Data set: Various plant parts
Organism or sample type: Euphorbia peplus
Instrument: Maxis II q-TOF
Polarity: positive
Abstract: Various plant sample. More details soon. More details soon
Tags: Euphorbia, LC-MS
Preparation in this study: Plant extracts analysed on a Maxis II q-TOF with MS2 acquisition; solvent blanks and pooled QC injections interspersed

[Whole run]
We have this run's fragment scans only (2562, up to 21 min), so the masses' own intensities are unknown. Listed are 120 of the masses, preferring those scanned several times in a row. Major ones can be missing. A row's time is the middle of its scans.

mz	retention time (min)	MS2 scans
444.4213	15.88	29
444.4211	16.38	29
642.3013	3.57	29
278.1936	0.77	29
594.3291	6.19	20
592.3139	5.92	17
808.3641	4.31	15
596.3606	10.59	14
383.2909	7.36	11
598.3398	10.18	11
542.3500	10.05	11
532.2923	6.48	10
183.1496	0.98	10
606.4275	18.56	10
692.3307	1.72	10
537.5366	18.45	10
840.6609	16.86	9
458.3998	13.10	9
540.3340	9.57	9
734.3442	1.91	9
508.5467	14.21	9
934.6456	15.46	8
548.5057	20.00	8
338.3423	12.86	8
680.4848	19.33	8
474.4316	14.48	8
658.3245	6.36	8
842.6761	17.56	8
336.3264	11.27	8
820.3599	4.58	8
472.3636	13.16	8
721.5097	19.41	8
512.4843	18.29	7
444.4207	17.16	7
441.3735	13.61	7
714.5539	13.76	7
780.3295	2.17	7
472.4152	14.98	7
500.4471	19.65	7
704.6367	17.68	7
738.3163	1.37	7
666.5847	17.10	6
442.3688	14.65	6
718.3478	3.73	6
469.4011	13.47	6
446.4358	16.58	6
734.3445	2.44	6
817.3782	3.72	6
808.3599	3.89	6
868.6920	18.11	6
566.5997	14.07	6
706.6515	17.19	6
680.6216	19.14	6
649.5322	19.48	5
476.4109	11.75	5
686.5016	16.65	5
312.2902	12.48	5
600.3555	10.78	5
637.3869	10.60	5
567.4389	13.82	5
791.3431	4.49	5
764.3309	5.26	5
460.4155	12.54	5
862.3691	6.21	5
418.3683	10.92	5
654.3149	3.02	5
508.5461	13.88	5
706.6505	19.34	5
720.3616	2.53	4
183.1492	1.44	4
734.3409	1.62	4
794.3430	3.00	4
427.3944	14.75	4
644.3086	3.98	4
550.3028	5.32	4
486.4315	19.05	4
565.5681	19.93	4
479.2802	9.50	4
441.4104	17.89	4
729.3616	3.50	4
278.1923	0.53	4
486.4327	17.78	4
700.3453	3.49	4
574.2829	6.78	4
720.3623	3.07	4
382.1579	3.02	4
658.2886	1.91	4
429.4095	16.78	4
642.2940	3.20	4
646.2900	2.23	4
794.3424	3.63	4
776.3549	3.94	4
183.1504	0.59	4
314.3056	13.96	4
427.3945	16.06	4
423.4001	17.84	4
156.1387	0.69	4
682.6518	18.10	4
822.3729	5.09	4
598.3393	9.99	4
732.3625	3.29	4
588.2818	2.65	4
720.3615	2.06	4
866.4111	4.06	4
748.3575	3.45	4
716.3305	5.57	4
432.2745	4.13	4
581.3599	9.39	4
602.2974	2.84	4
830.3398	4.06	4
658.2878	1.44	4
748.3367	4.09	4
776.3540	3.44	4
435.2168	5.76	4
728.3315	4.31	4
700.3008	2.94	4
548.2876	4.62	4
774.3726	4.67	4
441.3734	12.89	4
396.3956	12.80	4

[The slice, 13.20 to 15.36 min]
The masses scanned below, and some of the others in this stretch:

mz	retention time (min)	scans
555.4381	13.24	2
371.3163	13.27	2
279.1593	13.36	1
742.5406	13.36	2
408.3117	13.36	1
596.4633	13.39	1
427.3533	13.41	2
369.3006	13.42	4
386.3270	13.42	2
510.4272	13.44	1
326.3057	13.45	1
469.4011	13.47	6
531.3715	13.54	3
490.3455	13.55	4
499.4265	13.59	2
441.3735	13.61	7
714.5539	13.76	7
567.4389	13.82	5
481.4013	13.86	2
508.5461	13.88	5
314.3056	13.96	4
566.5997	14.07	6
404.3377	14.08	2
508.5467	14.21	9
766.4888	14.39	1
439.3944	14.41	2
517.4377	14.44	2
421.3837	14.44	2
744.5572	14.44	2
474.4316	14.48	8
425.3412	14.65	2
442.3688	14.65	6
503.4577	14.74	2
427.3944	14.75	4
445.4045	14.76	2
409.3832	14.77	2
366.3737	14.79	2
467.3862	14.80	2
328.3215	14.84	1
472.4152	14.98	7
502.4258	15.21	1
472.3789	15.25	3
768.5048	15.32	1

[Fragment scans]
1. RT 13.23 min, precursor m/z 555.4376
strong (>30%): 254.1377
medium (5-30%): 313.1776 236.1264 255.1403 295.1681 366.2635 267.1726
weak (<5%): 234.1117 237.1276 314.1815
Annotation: Best ion formula, uncertain: C31H59N2O6+.
Peak assignments:
  234.1117 C13H16NO3+
  236.1264 C13H18NO3+
  254.1377 C13H20NO4+
  295.1681 C20H23O2+
  313.1776 C15H25N2O5+
  366.2635 C21H36NO4+

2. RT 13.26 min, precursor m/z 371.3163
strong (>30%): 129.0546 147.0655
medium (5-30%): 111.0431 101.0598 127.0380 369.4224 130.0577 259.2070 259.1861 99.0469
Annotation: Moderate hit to Di(2-ethylhexyl) adipate, C(=O)(CCCCC(=O)OCC(CC)CCCC)OCC(CC)CCCC; C22H42O4 as [M+H]+. The formula is firmer than the structure. Belongs to Fatty Acyls.
Peak assignments:
  101.0598 C5H9O2+
  111.0431 C6H7O2+
  129.0546 C6H9O3+
  147.0655 C6H11O4+

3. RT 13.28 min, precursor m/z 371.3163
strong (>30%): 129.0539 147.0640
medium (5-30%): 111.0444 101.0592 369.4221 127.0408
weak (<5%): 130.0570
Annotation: Formula C22H42O4, ion [M+H]+. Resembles Di(2-ethylhexyl) adipate (C(CC)CC(CC)COC(=O)CCCCC(=O)OCC(CC)CCCC) but not peak for peak; possibly an isomer.
Peak assignments:
  101.0592 C5H9O2+
  111.0444 C6H7O2+
  129.0539 C6H9O3+
  147.0640 C6H11O4+

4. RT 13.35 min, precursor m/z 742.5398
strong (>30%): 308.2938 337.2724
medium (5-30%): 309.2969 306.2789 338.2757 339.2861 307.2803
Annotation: Likely formula C41H76NO8P ([M+H]+, ion C41H77NO8P+). Class: Glycerophospholipids.
Peak assignments:
  306.2789 C20H36NO+
  308.2938 C20H38NO+
  337.2724 C21H37O3+
  339.2861 C21H39O3+

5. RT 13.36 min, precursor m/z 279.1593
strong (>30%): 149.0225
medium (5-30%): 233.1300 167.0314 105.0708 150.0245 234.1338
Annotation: Likely formula C16H22O4 ([M+H]+, ion C16H23O4+).
Peak assignments:
  105.0708 C8H9+
  149.0225 C8H5O3+
  167.0314 C8H7O4+
Possible structures for C16H22O4 [M+H]+ (probability):
  Dibutyl phthalate, CCCCOC(=O)c1ccccc1C(=O)OCCCC 0.11
  Diisobutyl phthalate, CC(C)COC(=O)c1ccccc1C(=O)OCC(C)C 0.04
  Octyl hydrogen phthalate, CCCCCCCCOC(=O)c1ccccc1C(=O)O 0.04
  other 0.81

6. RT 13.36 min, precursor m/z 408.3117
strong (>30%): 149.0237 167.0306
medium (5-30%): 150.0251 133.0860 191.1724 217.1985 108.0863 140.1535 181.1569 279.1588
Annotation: Best ion formula, uncertain: C24H42NO4+. Class: Benzene and substituted derivatives.
Peak assignments:
  149.0237 C8H5O3+
  181.1569 C12H21O+
  279.1588 C16H23O4+
Possible structures for C24H38O4 [M+NH4]+ (probability):
  Dioctyl Phthalate, CCCCCCCCOC(=O)c1ccccc1C(=O)OCCCCCCCC 0.06
  Diisooctyl phthalate, CC(C)CCCCCOC(=O)c1ccccc1C(=O)OCCCCCC(C)C 0.06
  CCCCCCC(C)OC(=O)c1ccccc1C(=O)OC(C)CCCCCC 0.03
  other 0.85

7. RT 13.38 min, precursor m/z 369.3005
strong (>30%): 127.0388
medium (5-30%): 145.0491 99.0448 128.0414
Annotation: Likely formula C22H40O4 ([M+H]+, ion C22H41O4+). Class: Fatty Acyls.
Peak assignments:
  99.0448 C5H7O2+
  127.0388 C6H7O3+
  145.0491 C6H9O4+

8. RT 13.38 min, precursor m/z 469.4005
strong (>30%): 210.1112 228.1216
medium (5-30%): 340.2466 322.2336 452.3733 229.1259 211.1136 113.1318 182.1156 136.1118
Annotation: Best ion formula, uncertain: C27H53N2O4+.
Peak assignments:
  113.1318 C8H17+
  136.1118 C9H14N+
  182.1156 C10H16NO2+
  210.1112 C11H16NO3+
  228.1216 C11H18NO4+
  340.2466 C19H34NO4+
  452.3733 C27H50NO4+ (NH3 lost)

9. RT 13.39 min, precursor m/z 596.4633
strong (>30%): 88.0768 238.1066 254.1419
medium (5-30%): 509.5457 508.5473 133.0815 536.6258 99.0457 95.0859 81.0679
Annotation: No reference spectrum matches. No confident formula. Fragments with one fitting formula: 95.0859 C7H11+, 88.0768 C4H10NO+.

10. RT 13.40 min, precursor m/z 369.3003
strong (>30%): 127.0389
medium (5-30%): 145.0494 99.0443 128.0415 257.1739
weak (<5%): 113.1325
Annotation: Likely formula C22H40O4 ([M+H]+, ion C22H41O4+).
Peak assignments:
  99.0443 C5H7O2+
  113.1325 C8H17+
  127.0389 C6H7O3+
  145.0494 C6H9O4+
  257.1739 C14H25O4+

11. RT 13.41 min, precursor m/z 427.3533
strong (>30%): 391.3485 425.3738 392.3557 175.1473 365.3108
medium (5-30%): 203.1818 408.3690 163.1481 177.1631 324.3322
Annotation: Best ion formula, uncertain: C29H47O2+. A better scan would help confirm this. Much of the strong signal is not assigned to this ion.

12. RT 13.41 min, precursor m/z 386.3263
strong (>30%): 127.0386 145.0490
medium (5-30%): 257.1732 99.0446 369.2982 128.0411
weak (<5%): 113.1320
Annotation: Appears at about the same time as scan 7, and together they fit one molecule, C22H40O4, as [M+H]+ there and [M+NH4]+ here. That would make the ion C22H44NO4+.
Peak assignments:
  99.0446 C5H7O2+
  113.1320 C8H17+
  127.0386 C6H7O3+
  145.0490 C6H9O4+
  257.1732 C14H25O4+
  369.2982 C22H41O4+ (NH3 lost)

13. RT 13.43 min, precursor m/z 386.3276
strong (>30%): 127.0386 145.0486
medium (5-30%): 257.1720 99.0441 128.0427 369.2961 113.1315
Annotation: Comes out with scan 7, and together they fit one molecule, C22H40O4, as [M+H]+ there and [M+NH4]+ here. That would make the ion C22H44NO4+.
Peak assignments:
  99.0441 C5H7O2+
  113.1315 C8H17+
  127.0386 C6H7O3+
  145.0486 C6H9O4+
  257.1720 C14H25O4+
  369.2961 C22H41O4+ (NH3 lost)

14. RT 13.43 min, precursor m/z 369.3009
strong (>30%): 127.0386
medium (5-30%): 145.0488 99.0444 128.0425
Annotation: Likely formula C22H40O4 ([M+H]+, ion C22H41O4+).
Peak assignments:
  99.0444 C5H7O2+
  127.0386 C6H7O3+
  145.0488 C6H9O4+

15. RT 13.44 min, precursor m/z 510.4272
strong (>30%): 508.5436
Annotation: Best ion formula, uncertain: C29H56N3O4+. This ion alone may not settle the call. Much of the strong signal is not assigned to this ion.

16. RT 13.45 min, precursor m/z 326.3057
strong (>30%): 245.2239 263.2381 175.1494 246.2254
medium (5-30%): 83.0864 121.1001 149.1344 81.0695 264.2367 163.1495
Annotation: Likely formula C20H36O2 ([M+NH4]+, ion C20H40NO2+).
Peak assignments:
  81.0695 C6H9+
  83.0864 C6H11+
  121.1001 C9H13+
  163.1495 C12H19+
  175.1494 C13H19+
  245.2239 C18H29+
  263.2381 C18H31O+

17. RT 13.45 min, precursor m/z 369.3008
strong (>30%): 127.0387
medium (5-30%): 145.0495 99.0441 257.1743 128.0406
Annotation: Likely formula C22H40O4 ([M+H]+, ion C22H41O4+). Class: Fatty Acyls.
Peak assignments:
  99.0441 C5H7O2+
  127.0387 C6H7O3+
  145.0495 C6H9O4+
  257.1743 C14H25O4+

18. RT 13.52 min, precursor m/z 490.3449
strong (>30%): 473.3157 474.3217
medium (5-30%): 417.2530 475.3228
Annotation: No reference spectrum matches. Tentative formulas, best first: C36H44N+ 0.67; C31H44N3O2+ 0.15. If C36H44N+: fragment formulas: 473.3157 C36H41+, 417.2530 C32H33+. Losses from the precursor: NH3 to 473.3157.

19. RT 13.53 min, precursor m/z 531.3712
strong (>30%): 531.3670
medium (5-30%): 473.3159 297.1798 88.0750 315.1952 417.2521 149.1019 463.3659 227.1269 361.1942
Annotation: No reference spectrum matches. No confident formula. Fragments with one fitting formula: 88.0750 C4H10NO+.

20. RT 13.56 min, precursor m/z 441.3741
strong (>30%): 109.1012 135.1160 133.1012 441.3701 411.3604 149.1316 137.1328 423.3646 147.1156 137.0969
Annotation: Ion formula C30H49O2+; adduct and structure open. Class: Prenol lipids.
Peak assignments:
  109.1012 C8H13+
  133.1012 C10H13+
  135.1160 C10H15+
  137.0969 C9H13O+
  137.1328 C10H17+
  147.1156 C11H15+
  149.1316 C11H17+
  411.3604 C29H47O+ (CH2O lost)
  423.3646 C30H47O+ (H2O lost)
  441.3701 precursor

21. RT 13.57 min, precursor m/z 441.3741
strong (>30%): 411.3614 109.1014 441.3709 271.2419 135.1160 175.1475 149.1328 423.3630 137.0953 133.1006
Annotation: Ion formula C30H49O2+; adduct and structure open. Class: Prenol lipids.
Peak assignments:
  109.1014 C8H13+
  133.1006 C10H13+
  135.1160 C10H15+
  137.0953 C9H13O+
  149.1328 C11H17+
  175.1475 C13H19+
  271.2419 C20H31+
  411.3614 C29H47O+ (CH2O lost)
  423.3630 C30H47O+ (H2O lost)
  441.3709 precursor

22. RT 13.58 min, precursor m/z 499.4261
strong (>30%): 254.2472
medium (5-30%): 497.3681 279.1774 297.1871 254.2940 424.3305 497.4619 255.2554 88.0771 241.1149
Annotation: Best ion formula, uncertain: C32H55N2O2+. This ion alone may not settle the call.
Peak assignments:
  88.0771 C4H10NO+
  254.2472 C16H32NO+

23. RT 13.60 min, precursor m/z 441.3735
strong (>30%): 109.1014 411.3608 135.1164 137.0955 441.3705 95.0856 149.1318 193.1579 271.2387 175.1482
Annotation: Ion formula C30H49O2+; adduct and structure open. Class: Prenol lipids.
Peak assignments:
  95.0856 C7H11+
  109.1014 C8H13+
  135.1164 C10H15+
  137.0955 C9H13O+
  149.1318 C11H17+
  175.1482 C13H19+
  193.1579 C13H21O+
  271.2387 C20H31+
  411.3608 C29H47O+ (CH2O lost)
  441.3705 precursor

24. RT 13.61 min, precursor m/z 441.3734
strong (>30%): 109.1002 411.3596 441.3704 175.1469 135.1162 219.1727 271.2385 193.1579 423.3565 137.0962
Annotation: Ion formula C30H49O2+; adduct and structure open. Class: Prenol lipids.
Peak assignments:
  109.1002 C8H13+
  135.1162 C10H15+
  137.0962 C9H13O+
  175.1469 C13H19+
  193.1579 C13H21O+
  219.1727 C15H23O+
  271.2385 C20H31+
  411.3596 C29H47O+ (CH2O lost)
  423.3565 C30H47O+ (H2O lost)
  441.3704 precursor

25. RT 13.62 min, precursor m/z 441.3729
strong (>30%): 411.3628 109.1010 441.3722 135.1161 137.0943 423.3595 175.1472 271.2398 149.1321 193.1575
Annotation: Ion formula C30H49O2+; adduct and structure open. Class: Prenol lipids.
Peak assignments:
  109.1010 C8H13+
  135.1161 C10H15+
  137.0943 C9H13O+
  149.1321 C11H17+
  175.1472 C13H19+
  193.1575 C13H21O+
  271.2398 C20H31+
  411.3628 C29H47O+ (CH2O lost)
  423.3595 C30H47O+ (H2O lost)
  441.3722 precursor

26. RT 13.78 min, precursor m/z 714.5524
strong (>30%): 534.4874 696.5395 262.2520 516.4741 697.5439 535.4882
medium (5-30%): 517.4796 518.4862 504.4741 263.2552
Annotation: Likely formula C40H75NO9 ([M+H]+, ion C40H76NO9+). Class: Sphingolipids.
Peak assignments:
  262.2520 C18H32N+
  504.4741 C33H62NO2+
  516.4741 C34H62NO2+
  518.4862 C34H64NO2+
  534.4874 C34H64NO3+
  696.5395 C40H74NO8+ (H2O lost)

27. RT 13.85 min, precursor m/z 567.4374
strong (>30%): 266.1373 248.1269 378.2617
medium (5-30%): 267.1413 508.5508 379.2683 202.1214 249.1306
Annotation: Likely formula C32H55NO6 ([M+NH4]+, ion C32H59N2O6+).
Peak assignments:
  202.1214 C13H16NO+
  248.1269 C14H18NO3+
  266.1373 C14H20NO4+
  378.2617 C22H36NO4+

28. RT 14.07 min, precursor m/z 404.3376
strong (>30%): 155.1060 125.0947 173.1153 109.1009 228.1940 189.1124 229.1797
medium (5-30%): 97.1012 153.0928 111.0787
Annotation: Best ion formula, uncertain: C22H46NO5+.
Peak assignments:
  97.1012 C7H13+
  109.1009 C8H13+
  111.0787 C7H11O+
  125.0947 C8H13O+
  155.1060 C9H15O2+
  173.1153 C9H17O3+
  189.1124 C9H17O4+
  228.1940 C13H26NO2+
  229.1797 C13H25O3+

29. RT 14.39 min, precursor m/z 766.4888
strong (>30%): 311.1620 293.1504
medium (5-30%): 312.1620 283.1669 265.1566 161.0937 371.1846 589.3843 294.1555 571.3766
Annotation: Best ion formula, uncertain: C45H68NO9+.
Peak assignments:
  265.1566 C19H21O+
  283.1669 C19H23O2+
  293.1504 C20H21O2+
  311.1620 C20H23O3+
  371.1846 C22H27O5+
  589.3843 C38H53O5+

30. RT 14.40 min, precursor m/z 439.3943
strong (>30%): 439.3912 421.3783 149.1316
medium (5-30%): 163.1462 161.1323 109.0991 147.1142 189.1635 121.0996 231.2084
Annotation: Ion formula C31H51O+; adduct and structure open. Class: Prenol lipids.
Peak assignments:
  109.0991 C8H13+
  121.0996 C9H13+
  149.1316 C11H17+
  161.1323 C12H17+
  163.1462 C12H19+
  189.1635 C14H21+
  231.2084 C17H27+
  421.3783 C31H49+ (H2O lost)
  439.3912 precursor

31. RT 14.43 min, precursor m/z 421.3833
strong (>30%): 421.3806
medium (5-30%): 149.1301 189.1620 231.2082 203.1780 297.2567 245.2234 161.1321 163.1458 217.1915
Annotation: Ion formula C31H49+; adduct and structure open.
Peak assignments:
  149.1301 C11H17+
  161.1321 C12H17+
  163.1458 C12H19+
  189.1620 C14H21+
  203.1780 C15H23+
  231.2082 C17H27+
  245.2234 C18H29+
  297.2567 C22H33+
  421.3806 precursor

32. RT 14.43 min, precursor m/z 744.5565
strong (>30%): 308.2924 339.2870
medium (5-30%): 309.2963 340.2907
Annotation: Likely formula C41H78NO8P ([M+H]+, ion C41H79NO8P+). Class: Glycerophospholipids.
Peak assignments:
  308.2924 C20H38NO+
  339.2870 C21H39O3+

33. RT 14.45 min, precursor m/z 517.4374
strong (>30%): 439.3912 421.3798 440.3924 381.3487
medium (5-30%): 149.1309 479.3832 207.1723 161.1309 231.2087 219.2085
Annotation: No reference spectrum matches. Tentative formulas, best first: C32H57N2O3+ 0.45. Losses from the precursor: C6H6 to 439.3912.

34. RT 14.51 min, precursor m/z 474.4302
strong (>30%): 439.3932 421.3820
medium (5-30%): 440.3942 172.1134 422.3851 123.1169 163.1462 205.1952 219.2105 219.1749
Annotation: Likely formula C31H52O2 ([M+NH4]+, ion C31H56NO2+).
Peak assignments:
  123.1169 C9H15+
  163.1462 C12H19+
  172.1134 C12H14N+
  205.1952 C15H25+
  219.1749 C15H23O+
  219.2105 C16H27+
  421.3820 C31H49+ (2 H2O + NH3 lost)
  439.3932 C31H51O+ (H2O + NH3 lost)

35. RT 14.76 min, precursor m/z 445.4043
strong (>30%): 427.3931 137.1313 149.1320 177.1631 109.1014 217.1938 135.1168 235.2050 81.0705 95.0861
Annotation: Ion formula C30H53O2+; adduct and structure open. Class: Prenol lipids.
Peak assignments:
  81.0705 C6H9+
  95.0861 C7H11+
  109.1014 C8H13+
  135.1168 C10H15+
  137.1313 C10H17+
  149.1320 C11H17+
  177.1631 C13H21+
  217.1938 C16H25+
  235.2050 C16H27O+
  427.3931 C30H51O+ (H2O lost)

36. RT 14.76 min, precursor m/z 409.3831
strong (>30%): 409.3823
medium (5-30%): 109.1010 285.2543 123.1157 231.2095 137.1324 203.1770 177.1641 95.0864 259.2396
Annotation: Ion formula C30H49+; adduct and structure open.
Peak assignments:
  95.0864 C7H11+
  109.1010 C8H13+
  123.1157 C9H15+
  137.1324 C10H17+
  177.1641 C13H21+
  203.1770 C15H23+
  231.2095 C17H27+
  259.2396 C19H31+
  285.2543 C21H33+
  409.3823 precursor

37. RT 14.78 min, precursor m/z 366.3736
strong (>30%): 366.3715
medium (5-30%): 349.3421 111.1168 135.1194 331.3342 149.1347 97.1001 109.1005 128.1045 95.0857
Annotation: Likely formula C24H47NO ([M+H]+, ion C24H48NO+). Class: Fatty Acyls.
Peak assignments:
  95.0857 C7H11+
  97.1001 C7H13+
  109.1005 C8H13+
  111.1168 C8H15+
  331.3342 C24H43+ (H2O + NH3 lost)
  349.3421 C24H45O+ (NH3 lost)
  366.3715 precursor

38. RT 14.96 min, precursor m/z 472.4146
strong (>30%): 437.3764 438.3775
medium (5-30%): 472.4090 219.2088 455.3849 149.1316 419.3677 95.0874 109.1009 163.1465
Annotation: Likely formula C31H50O2 ([M+NH4]+, ion C31H54NO2+). Class: Steroids and steroid derivatives.
Peak assignments:
  109.1009 C8H13+
  149.1316 C11H17+
  163.1465 C12H19+
  219.2088 C16H27+
  419.3677 C31H47+ (2 H2O + NH3 lost)
  437.3764 C31H49O+ (H2O + NH3 lost)
  455.3849 C31H51O2+ (NH3 lost)
  472.4090 precursor

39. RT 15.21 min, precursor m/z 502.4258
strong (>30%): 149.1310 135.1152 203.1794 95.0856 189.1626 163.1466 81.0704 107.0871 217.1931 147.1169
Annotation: Likely formula C32H52O3 ([M+NH4]+, ion C32H56NO3+).
Peak assignments:
  81.0704 C6H9+
  95.0856 C7H11+
  107.0871 C8H11+
  135.1152 C10H15+
  147.1169 C11H15+
  149.1310 C11H17+
  163.1466 C12H19+
  189.1626 C14H21+
  203.1794 C15H23+
  217.1931 C16H25+

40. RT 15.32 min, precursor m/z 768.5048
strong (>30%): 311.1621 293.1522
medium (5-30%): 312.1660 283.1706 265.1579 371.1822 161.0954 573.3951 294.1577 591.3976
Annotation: Likely formula C45H66O9 ([M+NH4]+, ion C45H70NO9+).
Peak assignments:
  161.0954 C11H13O+
  265.1579 C19H21O+
  283.1706 C19H23O2+
  293.1522 C20H21O2+
  311.1621 C20H23O3+
  591.3976 C38H55O5+
Possible structures for C45H66O9 [M+NH4]+ (probability):
  CC=C(C)C(=O)OC1C(C)C2(O)C(C=C(COC(=O)CCCCCCCC=CCC=CCCCCC)CC3(OC(C)=O)C(=O)C(C)=CC32)C2C(C)(C)C12O 0.38
  other 0.62

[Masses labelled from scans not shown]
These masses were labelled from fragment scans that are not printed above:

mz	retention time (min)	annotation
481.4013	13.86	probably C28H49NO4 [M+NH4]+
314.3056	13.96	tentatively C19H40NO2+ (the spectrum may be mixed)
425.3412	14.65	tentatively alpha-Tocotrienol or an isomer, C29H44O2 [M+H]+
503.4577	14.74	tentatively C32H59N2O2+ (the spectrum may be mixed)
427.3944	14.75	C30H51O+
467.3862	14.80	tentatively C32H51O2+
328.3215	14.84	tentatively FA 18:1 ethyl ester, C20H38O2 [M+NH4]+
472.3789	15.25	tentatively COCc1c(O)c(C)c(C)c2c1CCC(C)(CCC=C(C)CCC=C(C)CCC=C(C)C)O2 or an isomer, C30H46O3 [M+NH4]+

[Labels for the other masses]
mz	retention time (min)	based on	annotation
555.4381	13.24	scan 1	tentatively C31H59N2O6+
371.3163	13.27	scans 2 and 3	tentatively Di(2-ethylhexyl) adipate or an isomer, C22H42O4 [M+H]+, usually a lab contaminant
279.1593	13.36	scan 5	probably C16H22O4 [M+H]+
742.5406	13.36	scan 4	probably C41H76NO8P [M+H]+
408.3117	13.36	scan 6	tentatively C24H42NO4+
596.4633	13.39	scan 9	unlabelled
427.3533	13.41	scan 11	tentatively C29H47O2+ (the spectrum may be mixed)
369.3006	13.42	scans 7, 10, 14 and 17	probably C22H40O4 [M+H]+
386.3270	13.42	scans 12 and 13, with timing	probably [M+NH4]+ of the molecule that gives 369.3006 (C22H40O4)
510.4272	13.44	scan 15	tentatively C29H56N3O4+ (the spectrum may be mixed)
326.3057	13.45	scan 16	probably C20H36O2 [M+NH4]+
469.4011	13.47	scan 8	tentatively C27H53N2O4+
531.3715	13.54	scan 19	unlabelled
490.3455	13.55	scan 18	unlabelled
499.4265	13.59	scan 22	tentatively C32H55N2O2+
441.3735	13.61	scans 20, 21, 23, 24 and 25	C30H49O2+
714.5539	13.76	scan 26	probably C40H75NO9 [M+H]+
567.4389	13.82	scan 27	probably C32H55NO6 [M+NH4]+
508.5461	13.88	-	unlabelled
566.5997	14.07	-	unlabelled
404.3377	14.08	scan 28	tentatively C22H46NO5+
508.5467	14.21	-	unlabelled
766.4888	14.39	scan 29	tentatively C45H68NO9+
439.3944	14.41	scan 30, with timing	probably [M+H-H2O]+ of the molecule that gives 474.4316 (C31H52O2)
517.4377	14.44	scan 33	unlabelled
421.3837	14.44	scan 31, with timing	probably [M+H-2H2O]+ of the molecule that gives 474.4316 (C31H52O2)
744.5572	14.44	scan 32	probably C41H78NO8P [M+H]+
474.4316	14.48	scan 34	probably C31H52O2 [M+NH4]+
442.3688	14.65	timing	probably [M+NH4]+ of the molecule that gives 425.3412 (tentatively alpha-Tocotrienol or an isomer)
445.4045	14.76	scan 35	C30H53O2+
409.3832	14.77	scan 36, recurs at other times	C30H49+ (perhaps background, or a peak's tail)
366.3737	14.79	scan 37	probably C24H47NO [M+H]+
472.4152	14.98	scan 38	probably C31H50O2 [M+NH4]+
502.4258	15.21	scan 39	probably C32H52O3 [M+NH4]+
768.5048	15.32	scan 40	probably C45H66O9 [M+NH4]+

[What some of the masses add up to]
- At 13.42 min, 2 masses probably come from one molecule, C22H40O4: 369.3006 [M+H]+ and 386.3270 [M+NH4]+.
- At 14.48 min, 3 masses probably come from one molecule, C31H52O2: 474.4316 [M+NH4]+, 439.3944 [M+H-H2O]+ and 421.3837 [M+H-2H2O]+.
- At 14.65 min, 2 masses probably come from one molecule, tentatively alpha-Tocotrienol or an isomer (C29H44O2): 425.3412 [M+H]+ and 442.3688 [M+NH4]+.